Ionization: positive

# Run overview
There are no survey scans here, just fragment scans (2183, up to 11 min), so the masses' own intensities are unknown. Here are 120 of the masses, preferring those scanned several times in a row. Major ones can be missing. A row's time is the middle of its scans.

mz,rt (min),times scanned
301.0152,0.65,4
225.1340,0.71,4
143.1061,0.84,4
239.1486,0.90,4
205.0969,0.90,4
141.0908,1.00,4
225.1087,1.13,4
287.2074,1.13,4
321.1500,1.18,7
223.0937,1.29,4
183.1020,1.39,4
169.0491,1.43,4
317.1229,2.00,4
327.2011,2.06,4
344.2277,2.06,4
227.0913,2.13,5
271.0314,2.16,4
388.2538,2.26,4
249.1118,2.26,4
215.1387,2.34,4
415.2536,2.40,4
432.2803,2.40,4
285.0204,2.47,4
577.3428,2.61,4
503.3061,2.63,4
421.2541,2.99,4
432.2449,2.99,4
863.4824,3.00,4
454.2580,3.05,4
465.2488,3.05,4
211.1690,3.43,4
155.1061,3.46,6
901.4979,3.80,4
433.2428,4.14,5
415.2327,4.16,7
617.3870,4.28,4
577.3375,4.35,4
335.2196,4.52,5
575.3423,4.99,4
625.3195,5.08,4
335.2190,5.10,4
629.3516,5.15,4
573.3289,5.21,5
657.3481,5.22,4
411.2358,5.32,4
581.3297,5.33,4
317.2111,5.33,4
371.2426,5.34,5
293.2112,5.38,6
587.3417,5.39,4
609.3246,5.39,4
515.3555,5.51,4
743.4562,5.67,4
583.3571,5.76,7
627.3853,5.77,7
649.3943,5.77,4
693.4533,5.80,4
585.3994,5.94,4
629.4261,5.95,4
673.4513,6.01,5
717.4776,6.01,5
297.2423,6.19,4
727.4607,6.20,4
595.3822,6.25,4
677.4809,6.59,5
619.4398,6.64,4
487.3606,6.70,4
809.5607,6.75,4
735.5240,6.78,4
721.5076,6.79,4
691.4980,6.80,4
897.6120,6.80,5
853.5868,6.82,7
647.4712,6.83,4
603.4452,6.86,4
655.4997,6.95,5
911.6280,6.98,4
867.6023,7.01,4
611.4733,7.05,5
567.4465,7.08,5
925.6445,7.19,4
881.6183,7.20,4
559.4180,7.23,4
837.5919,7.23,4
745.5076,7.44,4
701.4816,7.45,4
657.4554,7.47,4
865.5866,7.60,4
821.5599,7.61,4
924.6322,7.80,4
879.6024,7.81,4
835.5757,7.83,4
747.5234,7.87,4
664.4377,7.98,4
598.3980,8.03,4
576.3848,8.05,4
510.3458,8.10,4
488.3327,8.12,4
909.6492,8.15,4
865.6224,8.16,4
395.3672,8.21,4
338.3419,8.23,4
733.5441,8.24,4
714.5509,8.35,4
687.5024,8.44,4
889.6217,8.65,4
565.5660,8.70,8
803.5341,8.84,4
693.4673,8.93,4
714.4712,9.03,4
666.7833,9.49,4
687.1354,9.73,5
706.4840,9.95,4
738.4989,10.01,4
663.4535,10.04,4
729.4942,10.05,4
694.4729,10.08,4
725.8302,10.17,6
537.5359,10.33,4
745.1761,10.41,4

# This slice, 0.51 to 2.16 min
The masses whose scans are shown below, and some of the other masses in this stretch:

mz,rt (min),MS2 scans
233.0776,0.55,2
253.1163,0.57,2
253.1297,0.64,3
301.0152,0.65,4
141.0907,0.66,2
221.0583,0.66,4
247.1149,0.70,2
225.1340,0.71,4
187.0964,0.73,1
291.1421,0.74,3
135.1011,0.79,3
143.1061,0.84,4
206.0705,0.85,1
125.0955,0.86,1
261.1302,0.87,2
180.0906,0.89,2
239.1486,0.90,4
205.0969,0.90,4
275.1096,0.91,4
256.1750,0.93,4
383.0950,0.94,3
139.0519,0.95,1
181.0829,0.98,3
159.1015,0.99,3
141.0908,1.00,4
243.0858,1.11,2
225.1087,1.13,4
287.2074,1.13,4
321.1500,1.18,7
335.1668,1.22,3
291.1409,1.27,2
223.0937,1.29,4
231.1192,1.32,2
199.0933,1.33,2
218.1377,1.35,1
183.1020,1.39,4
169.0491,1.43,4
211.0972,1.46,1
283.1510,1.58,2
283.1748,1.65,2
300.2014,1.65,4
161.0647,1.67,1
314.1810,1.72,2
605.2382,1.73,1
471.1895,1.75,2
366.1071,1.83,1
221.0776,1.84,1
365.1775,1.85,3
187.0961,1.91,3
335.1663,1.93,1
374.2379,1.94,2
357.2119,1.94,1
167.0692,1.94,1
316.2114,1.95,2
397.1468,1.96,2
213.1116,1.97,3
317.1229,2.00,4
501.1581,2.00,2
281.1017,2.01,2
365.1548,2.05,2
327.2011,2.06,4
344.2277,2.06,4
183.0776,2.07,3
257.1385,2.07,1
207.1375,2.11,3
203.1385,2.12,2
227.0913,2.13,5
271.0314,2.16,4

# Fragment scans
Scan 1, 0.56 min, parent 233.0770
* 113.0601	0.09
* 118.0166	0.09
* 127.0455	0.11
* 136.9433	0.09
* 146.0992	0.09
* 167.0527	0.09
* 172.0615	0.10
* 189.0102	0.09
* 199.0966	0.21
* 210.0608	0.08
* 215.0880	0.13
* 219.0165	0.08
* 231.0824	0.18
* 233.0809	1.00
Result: Fragments with one fitting formula: 113.0601 C6H9O2+. No confident formula. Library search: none.

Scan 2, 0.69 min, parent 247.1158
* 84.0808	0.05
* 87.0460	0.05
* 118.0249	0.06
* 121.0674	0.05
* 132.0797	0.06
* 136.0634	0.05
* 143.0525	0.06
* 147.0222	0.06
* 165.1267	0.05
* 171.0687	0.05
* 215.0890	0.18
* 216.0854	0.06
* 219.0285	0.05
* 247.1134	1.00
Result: Precursor loses CH4O to 215.0890. Fragments with one fitting formula: 84.0808 C5H10N+. No confident formula. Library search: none.

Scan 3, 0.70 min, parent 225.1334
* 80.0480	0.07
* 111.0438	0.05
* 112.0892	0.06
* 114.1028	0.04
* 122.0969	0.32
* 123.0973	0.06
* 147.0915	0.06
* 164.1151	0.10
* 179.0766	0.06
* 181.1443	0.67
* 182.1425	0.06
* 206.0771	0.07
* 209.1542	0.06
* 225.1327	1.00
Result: Tentative composition C10H17N4O2+. This spectrum alone may not be enough to confirm it.
Annotated peaks:
m/z 225.1327 precursor
m/z 181.1443 C9H17N4+ loss of CO2
m/z 147.0915 C9H11N2+ loss of CH6N2O2
m/z 122.0969 C8H12N+
m/z 114.1028 C5H12N3+
m/z 111.0438 C6H7O2+

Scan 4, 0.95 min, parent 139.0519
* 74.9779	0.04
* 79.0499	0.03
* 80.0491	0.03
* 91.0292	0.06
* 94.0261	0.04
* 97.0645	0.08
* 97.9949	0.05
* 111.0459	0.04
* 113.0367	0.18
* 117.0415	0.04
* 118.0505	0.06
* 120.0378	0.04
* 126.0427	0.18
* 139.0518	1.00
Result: Fragments with one fitting formula: 91.0292 C5H3N2+. No confident formula. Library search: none.

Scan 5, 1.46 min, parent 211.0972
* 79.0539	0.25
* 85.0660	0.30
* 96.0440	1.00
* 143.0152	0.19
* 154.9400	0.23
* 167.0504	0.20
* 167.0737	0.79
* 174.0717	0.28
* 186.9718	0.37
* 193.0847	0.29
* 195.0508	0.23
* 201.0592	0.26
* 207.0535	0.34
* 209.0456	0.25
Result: Precursor loses C5H8O4 to 79.0539. Fragments with one fitting formula: 79.0539 C6H7+. No confident formula. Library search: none.

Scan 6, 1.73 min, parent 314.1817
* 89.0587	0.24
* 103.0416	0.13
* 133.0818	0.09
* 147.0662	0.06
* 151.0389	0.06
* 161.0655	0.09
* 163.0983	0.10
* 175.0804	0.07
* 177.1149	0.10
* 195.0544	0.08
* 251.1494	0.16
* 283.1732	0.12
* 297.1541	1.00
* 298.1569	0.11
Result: Likely formula C12H24O8 ([M+NH4]+, ion C12H28NO8+). A better scan would help confirm this.
Annotated peaks:
m/z 297.1541 C12H25O8+ loss of NH3
m/z 163.0983 C10H13NO+•
m/z 151.0389 C8H7O3+
m/z 89.0587 C4H9O2+

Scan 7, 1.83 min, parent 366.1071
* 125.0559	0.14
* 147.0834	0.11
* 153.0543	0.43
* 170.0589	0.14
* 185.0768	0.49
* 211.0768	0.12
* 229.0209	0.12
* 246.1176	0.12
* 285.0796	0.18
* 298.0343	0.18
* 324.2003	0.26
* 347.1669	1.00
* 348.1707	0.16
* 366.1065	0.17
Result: Fragments with one fitting formula: 153.0543 C8H9O3+. No confident formula. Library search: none.

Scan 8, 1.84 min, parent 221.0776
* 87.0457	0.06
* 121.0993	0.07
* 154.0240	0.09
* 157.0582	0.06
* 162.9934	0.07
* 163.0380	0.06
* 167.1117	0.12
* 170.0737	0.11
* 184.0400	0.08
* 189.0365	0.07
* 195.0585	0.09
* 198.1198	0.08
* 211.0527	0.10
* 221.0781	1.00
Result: Tentative composition C10H14NaO4+. A better scan would help confirm this.

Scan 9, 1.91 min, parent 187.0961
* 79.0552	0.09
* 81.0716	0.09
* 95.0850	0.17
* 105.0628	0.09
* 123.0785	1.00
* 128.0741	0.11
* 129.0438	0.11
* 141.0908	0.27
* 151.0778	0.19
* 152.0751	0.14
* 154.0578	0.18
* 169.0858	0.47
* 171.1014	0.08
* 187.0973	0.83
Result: Composition C9H15O4+; not identified further. A better scan would help confirm this.

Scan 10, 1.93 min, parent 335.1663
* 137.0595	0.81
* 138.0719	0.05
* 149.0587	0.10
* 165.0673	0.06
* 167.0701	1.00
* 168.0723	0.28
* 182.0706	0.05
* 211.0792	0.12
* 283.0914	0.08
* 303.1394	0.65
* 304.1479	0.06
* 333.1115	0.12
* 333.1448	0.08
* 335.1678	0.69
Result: Precursor loses CH4O to 303.1394. Fragments with one fitting formula: 167.0701 C9H11O3+. No confident formula. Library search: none.

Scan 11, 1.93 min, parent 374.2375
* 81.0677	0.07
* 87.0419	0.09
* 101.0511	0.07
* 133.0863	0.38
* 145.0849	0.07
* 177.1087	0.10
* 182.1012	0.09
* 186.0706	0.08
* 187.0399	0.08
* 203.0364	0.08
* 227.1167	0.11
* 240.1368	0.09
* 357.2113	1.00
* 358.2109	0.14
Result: Likely formula C15H32O9 ([M+NH4]+, ion C15H36NO9+). Likely class: Glycerolipids. A better scan would help confirm this.
Structure candidates for C15H32O9 [M+NH4]+, most likely first:
OCCOCCOCCOCCOCC(O)COCCOCCO (in silico), p=0.05
1,3-bis[2-[2-(2-hydroxyethoxy)ethoxy]ethoxy]propan-2-ol, OCCOCCOCCOCC(O)COCCOCCOCCO, p=0.05
OCCOCCOCCOCCOCCOCC(O)COCCO (in silico), p=0.03
none of these, p=0.87
Annotated peaks:
m/z 357.2113 C15H33O9+ loss of NH3
m/z 182.1012 C6H16NO5+
m/z 145.0849 C7H13O3+
m/z 133.0863 C6H13O3+

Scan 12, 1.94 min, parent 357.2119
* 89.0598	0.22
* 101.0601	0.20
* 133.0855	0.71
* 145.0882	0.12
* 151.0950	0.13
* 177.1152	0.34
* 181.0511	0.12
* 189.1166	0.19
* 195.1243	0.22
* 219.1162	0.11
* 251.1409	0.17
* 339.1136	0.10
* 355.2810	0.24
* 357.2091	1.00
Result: Comes out with scan 11, and the two masses fit one molecule, C15H32O9, as [M+NH4]+ there and [M+H]+ here. So this ion is probably C15H33O9+.

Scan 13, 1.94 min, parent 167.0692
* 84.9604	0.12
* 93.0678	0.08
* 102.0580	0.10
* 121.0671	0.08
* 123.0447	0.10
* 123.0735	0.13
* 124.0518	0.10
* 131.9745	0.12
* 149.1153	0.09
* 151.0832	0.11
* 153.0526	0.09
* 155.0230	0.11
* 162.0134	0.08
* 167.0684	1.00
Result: Tentative composition C9H11O3+. A better scan would help confirm this.

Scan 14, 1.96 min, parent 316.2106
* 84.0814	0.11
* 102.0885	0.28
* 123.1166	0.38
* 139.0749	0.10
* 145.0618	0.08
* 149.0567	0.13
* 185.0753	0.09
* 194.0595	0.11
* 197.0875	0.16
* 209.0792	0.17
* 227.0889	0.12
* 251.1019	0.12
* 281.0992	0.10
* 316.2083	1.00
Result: Fragments with one fitting formula: 123.1166 C9H15+. No confident formula. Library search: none.

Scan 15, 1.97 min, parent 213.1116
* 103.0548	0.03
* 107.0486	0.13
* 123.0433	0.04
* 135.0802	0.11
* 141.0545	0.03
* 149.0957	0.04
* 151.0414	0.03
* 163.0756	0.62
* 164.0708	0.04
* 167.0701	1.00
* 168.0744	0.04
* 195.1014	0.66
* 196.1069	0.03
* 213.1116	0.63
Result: [M+H]+ of C11H16O4; best candidate, uncertain: 4-(3-hydroxypropyl)-2,6-dimethoxyphenol, COc1cc(CCCO)cc(OC)c1O.
Structure candidates for C11H16O4 [M+H]+, most likely first:
4-(3-hydroxypropyl)-2,6-dimethoxyphenol, COc1cc(CCCO)cc(OC)c1O, p=0.57
none of these, p=0.43
Annotated peaks:
m/z 213.1116 precursor
m/z 195.1014 C11H15O3+ loss of H2O
m/z 167.0701 C9H11O3+ loss of C2H6O
m/z 163.0756 C10H11O2+
m/z 135.0802 C9H11O+ loss of C2H6O3
m/z 107.0486 C7H7O+

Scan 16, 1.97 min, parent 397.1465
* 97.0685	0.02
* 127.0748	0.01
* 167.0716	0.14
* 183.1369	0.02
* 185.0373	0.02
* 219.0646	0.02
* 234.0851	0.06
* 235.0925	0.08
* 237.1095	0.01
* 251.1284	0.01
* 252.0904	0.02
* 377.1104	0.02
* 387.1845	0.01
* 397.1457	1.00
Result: Likely formula C17H26O9 ([M+Na]+, ion C17H26NaO9+).

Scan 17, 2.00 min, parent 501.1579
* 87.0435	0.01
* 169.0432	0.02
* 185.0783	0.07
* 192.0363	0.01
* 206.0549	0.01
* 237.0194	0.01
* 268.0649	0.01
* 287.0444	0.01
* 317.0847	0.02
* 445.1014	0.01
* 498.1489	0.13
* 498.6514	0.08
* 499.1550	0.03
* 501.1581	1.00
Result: Tentative composition C20H30NaO13+. This ion alone may not settle the call.

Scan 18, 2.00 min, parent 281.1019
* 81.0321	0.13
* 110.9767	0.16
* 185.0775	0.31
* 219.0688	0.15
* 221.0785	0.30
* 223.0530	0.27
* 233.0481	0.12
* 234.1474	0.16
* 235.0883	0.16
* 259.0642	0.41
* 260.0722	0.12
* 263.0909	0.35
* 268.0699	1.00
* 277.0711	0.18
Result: Tentative composition C14H17O6+. A better scan would help confirm this. Much of the strong signal is not assigned to this ion.

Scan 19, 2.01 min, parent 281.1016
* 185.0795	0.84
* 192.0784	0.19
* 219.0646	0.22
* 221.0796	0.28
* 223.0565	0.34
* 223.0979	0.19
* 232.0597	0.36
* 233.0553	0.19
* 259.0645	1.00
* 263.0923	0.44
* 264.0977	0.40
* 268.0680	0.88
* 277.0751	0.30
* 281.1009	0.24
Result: Tentative composition C14H17O6+.

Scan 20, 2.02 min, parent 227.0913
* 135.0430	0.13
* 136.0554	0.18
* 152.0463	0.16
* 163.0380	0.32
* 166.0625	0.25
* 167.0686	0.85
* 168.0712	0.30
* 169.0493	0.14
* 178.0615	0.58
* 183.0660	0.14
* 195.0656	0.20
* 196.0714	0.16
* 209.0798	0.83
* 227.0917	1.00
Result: Composition C11H15O5+; not identified further.
Annotated peaks:
m/z 227.0917 precursor
m/z 209.0798 C11H13O4+ loss of H2O
m/z 178.0615 C10H10O3+•
m/z 169.0493 C8H9O4+ loss of C3H6O
m/z 166.0625 C9H10O3+•
m/z 163.0380 C9H7O3+
m/z 152.0463 C8H8O3+•
m/z 135.0430 C8H7O2+ loss of C3H8O3

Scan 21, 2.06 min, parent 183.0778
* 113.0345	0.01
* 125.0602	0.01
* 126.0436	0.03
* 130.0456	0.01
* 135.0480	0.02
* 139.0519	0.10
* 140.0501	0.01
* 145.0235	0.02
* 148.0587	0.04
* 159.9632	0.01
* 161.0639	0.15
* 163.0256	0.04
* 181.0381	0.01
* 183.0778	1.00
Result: Tentative composition C6H16O4P+. A better scan would help confirm this.

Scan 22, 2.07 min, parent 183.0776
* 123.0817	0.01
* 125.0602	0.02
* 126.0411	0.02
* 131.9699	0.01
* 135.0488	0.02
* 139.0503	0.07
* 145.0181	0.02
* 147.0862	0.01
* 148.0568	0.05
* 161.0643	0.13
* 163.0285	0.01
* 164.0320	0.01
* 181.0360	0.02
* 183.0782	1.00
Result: Tentative composition C6H16O4P+. A better scan would help confirm this.

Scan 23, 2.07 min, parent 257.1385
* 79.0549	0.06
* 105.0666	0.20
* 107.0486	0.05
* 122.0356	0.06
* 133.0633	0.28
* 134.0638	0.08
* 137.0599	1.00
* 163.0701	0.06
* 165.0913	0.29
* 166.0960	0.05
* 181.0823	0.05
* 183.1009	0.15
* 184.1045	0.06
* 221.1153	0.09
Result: Composition C13H21O5+; not identified further. A better scan would help confirm this.
Annotated peaks:
m/z 183.1009 C10H15O3+ loss of C3H6O2
m/z 165.0913 C10H13O2+ loss of C3H8O3
m/z 137.0599 C8H9O2+
m/z 107.0486 C7H7O+
m/z 79.0549 C6H7+

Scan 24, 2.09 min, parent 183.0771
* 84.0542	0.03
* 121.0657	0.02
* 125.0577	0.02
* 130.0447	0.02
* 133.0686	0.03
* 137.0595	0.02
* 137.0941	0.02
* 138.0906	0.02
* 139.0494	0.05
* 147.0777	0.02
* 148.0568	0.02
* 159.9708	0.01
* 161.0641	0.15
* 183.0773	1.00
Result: Tentative composition C6H16O4P+. A better scan would help confirm this.

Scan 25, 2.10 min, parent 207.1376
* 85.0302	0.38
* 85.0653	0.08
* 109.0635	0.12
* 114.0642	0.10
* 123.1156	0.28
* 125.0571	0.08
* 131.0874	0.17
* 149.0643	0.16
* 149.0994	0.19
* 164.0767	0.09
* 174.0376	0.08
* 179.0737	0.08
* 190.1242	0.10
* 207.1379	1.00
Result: Tentative composition C13H19O2+.

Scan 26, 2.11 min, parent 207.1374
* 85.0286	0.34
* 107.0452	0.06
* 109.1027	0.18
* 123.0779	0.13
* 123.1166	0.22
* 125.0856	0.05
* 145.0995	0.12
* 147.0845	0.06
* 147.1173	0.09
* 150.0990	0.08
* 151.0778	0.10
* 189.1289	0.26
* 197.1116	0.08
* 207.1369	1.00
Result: Composition C13H19O2+; not identified further.

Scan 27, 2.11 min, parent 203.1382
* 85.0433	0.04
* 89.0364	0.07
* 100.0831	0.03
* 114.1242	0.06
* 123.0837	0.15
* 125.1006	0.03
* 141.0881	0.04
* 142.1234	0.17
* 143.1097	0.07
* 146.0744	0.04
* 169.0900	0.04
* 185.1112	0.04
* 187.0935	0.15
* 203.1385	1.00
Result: Composition C9H19N2O3+; not identified further. A better scan would help confirm this.

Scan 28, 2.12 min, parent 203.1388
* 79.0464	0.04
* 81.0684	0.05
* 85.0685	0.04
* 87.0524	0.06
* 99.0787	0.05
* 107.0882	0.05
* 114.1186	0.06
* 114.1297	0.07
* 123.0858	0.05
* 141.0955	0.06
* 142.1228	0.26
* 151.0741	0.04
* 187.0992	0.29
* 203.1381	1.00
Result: Composition C9H19N2O3+; not identified further. A better scan would help confirm this.

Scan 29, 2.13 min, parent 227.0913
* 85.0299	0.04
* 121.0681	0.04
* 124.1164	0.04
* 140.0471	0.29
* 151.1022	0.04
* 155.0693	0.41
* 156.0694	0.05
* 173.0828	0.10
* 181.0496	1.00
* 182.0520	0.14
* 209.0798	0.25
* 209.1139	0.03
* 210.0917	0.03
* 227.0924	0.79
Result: Precursor loses H2O to 209.0798, C2H6O to 181.0496. Formula candidates: C11H15O5+, score 0.95. The first would be C11H14O5 as [M+H]+. Assuming C11H15O5+: peaks explained: 209.0798 C11H13O4+, 181.0496 C9H9O4+, 155.0693 C8H11O3+. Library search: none.

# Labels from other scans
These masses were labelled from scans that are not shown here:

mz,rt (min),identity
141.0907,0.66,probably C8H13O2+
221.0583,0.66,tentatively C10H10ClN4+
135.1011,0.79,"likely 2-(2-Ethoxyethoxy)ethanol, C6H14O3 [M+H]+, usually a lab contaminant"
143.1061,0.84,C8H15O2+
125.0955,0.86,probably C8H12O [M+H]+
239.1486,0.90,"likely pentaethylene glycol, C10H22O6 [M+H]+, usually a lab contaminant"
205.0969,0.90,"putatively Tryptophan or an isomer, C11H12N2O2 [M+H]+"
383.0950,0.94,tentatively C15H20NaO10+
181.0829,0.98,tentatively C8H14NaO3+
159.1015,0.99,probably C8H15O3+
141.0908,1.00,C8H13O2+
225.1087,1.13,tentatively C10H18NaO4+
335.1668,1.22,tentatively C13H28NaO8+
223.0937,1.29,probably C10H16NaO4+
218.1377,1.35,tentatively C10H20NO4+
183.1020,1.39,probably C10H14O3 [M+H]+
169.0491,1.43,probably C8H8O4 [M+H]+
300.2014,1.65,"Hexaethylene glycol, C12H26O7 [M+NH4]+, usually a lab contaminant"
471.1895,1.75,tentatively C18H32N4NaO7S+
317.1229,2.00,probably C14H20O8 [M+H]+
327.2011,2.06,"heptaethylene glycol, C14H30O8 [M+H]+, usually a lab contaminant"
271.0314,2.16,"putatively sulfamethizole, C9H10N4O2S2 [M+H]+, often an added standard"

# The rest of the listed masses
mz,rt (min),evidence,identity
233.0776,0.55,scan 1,unassigned
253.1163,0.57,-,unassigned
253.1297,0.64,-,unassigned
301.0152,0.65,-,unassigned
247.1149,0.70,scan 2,unassigned
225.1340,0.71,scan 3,tentatively C10H17N4O2+
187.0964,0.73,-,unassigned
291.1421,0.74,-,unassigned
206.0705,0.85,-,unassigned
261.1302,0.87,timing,"probably [M+Na]+ of the molecule that gives 239.1486 (likely pentaethylene glycol), usually a lab contaminant"
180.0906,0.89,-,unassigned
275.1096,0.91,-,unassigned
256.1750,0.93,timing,"probably [M+NH4]+ of the molecule that gives 239.1486 (likely pentaethylene glycol), usually a lab contaminant"
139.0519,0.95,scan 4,unassigned
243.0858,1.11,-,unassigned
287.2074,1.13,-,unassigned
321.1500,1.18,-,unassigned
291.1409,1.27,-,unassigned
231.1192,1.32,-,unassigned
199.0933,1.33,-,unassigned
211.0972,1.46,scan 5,unassigned
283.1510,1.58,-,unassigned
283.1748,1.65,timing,"probably [M+H]+ of the molecule that gives 300.2014 (Hexaethylene glycol), usually a lab contaminant"
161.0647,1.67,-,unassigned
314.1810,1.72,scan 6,probably C12H24O8 [M+NH4]+
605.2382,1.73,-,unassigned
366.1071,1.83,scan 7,unassigned
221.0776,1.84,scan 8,tentatively C10H14NaO4+
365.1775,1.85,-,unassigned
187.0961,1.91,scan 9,probably C9H15O4+
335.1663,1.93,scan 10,unassigned
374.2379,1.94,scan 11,probably C15H32O9 [M+NH4]+
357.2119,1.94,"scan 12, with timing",probably [M+H]+ of the molecule that gives 374.2379 (C15H32O9)
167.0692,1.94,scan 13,tentatively C9H11O3+
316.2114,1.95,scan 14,unassigned
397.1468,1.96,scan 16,probably C17H26O9 [M+Na]+
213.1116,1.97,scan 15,"tentatively 4-(3-hydroxypropyl)-2,6-dimethoxyphenol, C11H16O4 [M+H]+"
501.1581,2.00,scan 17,tentatively C20H30NaO13+
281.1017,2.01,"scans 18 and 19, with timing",probably [M+H-2H2O]+ of the molecule that gives 317.1229 (C14H20O8)
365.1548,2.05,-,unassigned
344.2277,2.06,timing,"probably [M+NH4]+ of the molecule that gives 327.2011 (heptaethylene glycol), usually a lab contaminant"
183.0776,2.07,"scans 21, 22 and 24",tentatively C6H16O4P+
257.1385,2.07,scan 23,probably C13H21O5+
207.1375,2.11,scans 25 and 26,tentatively C13H19O2+
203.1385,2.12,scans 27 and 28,probably C9H19N2O3+
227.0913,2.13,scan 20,C11H15O5+

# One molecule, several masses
- At 0.90 min, 3 masses probably come from one molecule, likely pentaethylene glycol (C10H22O6), usually a lab contaminant: 239.1486 [M+H]+, 261.1302 [M+Na]+ and 256.1750 [M+NH4]+.
- At 1.65 min, 2 masses probably come from one molecule, Hexaethylene glycol (C12H26O7), usually a lab contaminant: 300.2014 [M+NH4]+ and 283.1748 [M+H]+.
- At 1.94 min, 2 masses probably come from one molecule, C15H32O9: 374.2379 [M+NH4]+ and 357.2119 [M+H]+.
- At 2.00 min, 2 masses probably come from one molecule, C14H20O8: 317.1229 [M+H]+ and 281.1017 [M+H-2H2O]+.
- At 2.06 min, 2 masses probably come from one molecule, heptaethylene glycol (C14H30O8), usually a lab contaminant: 327.2011 [M+H]+ and 344.2277 [M+NH4]+.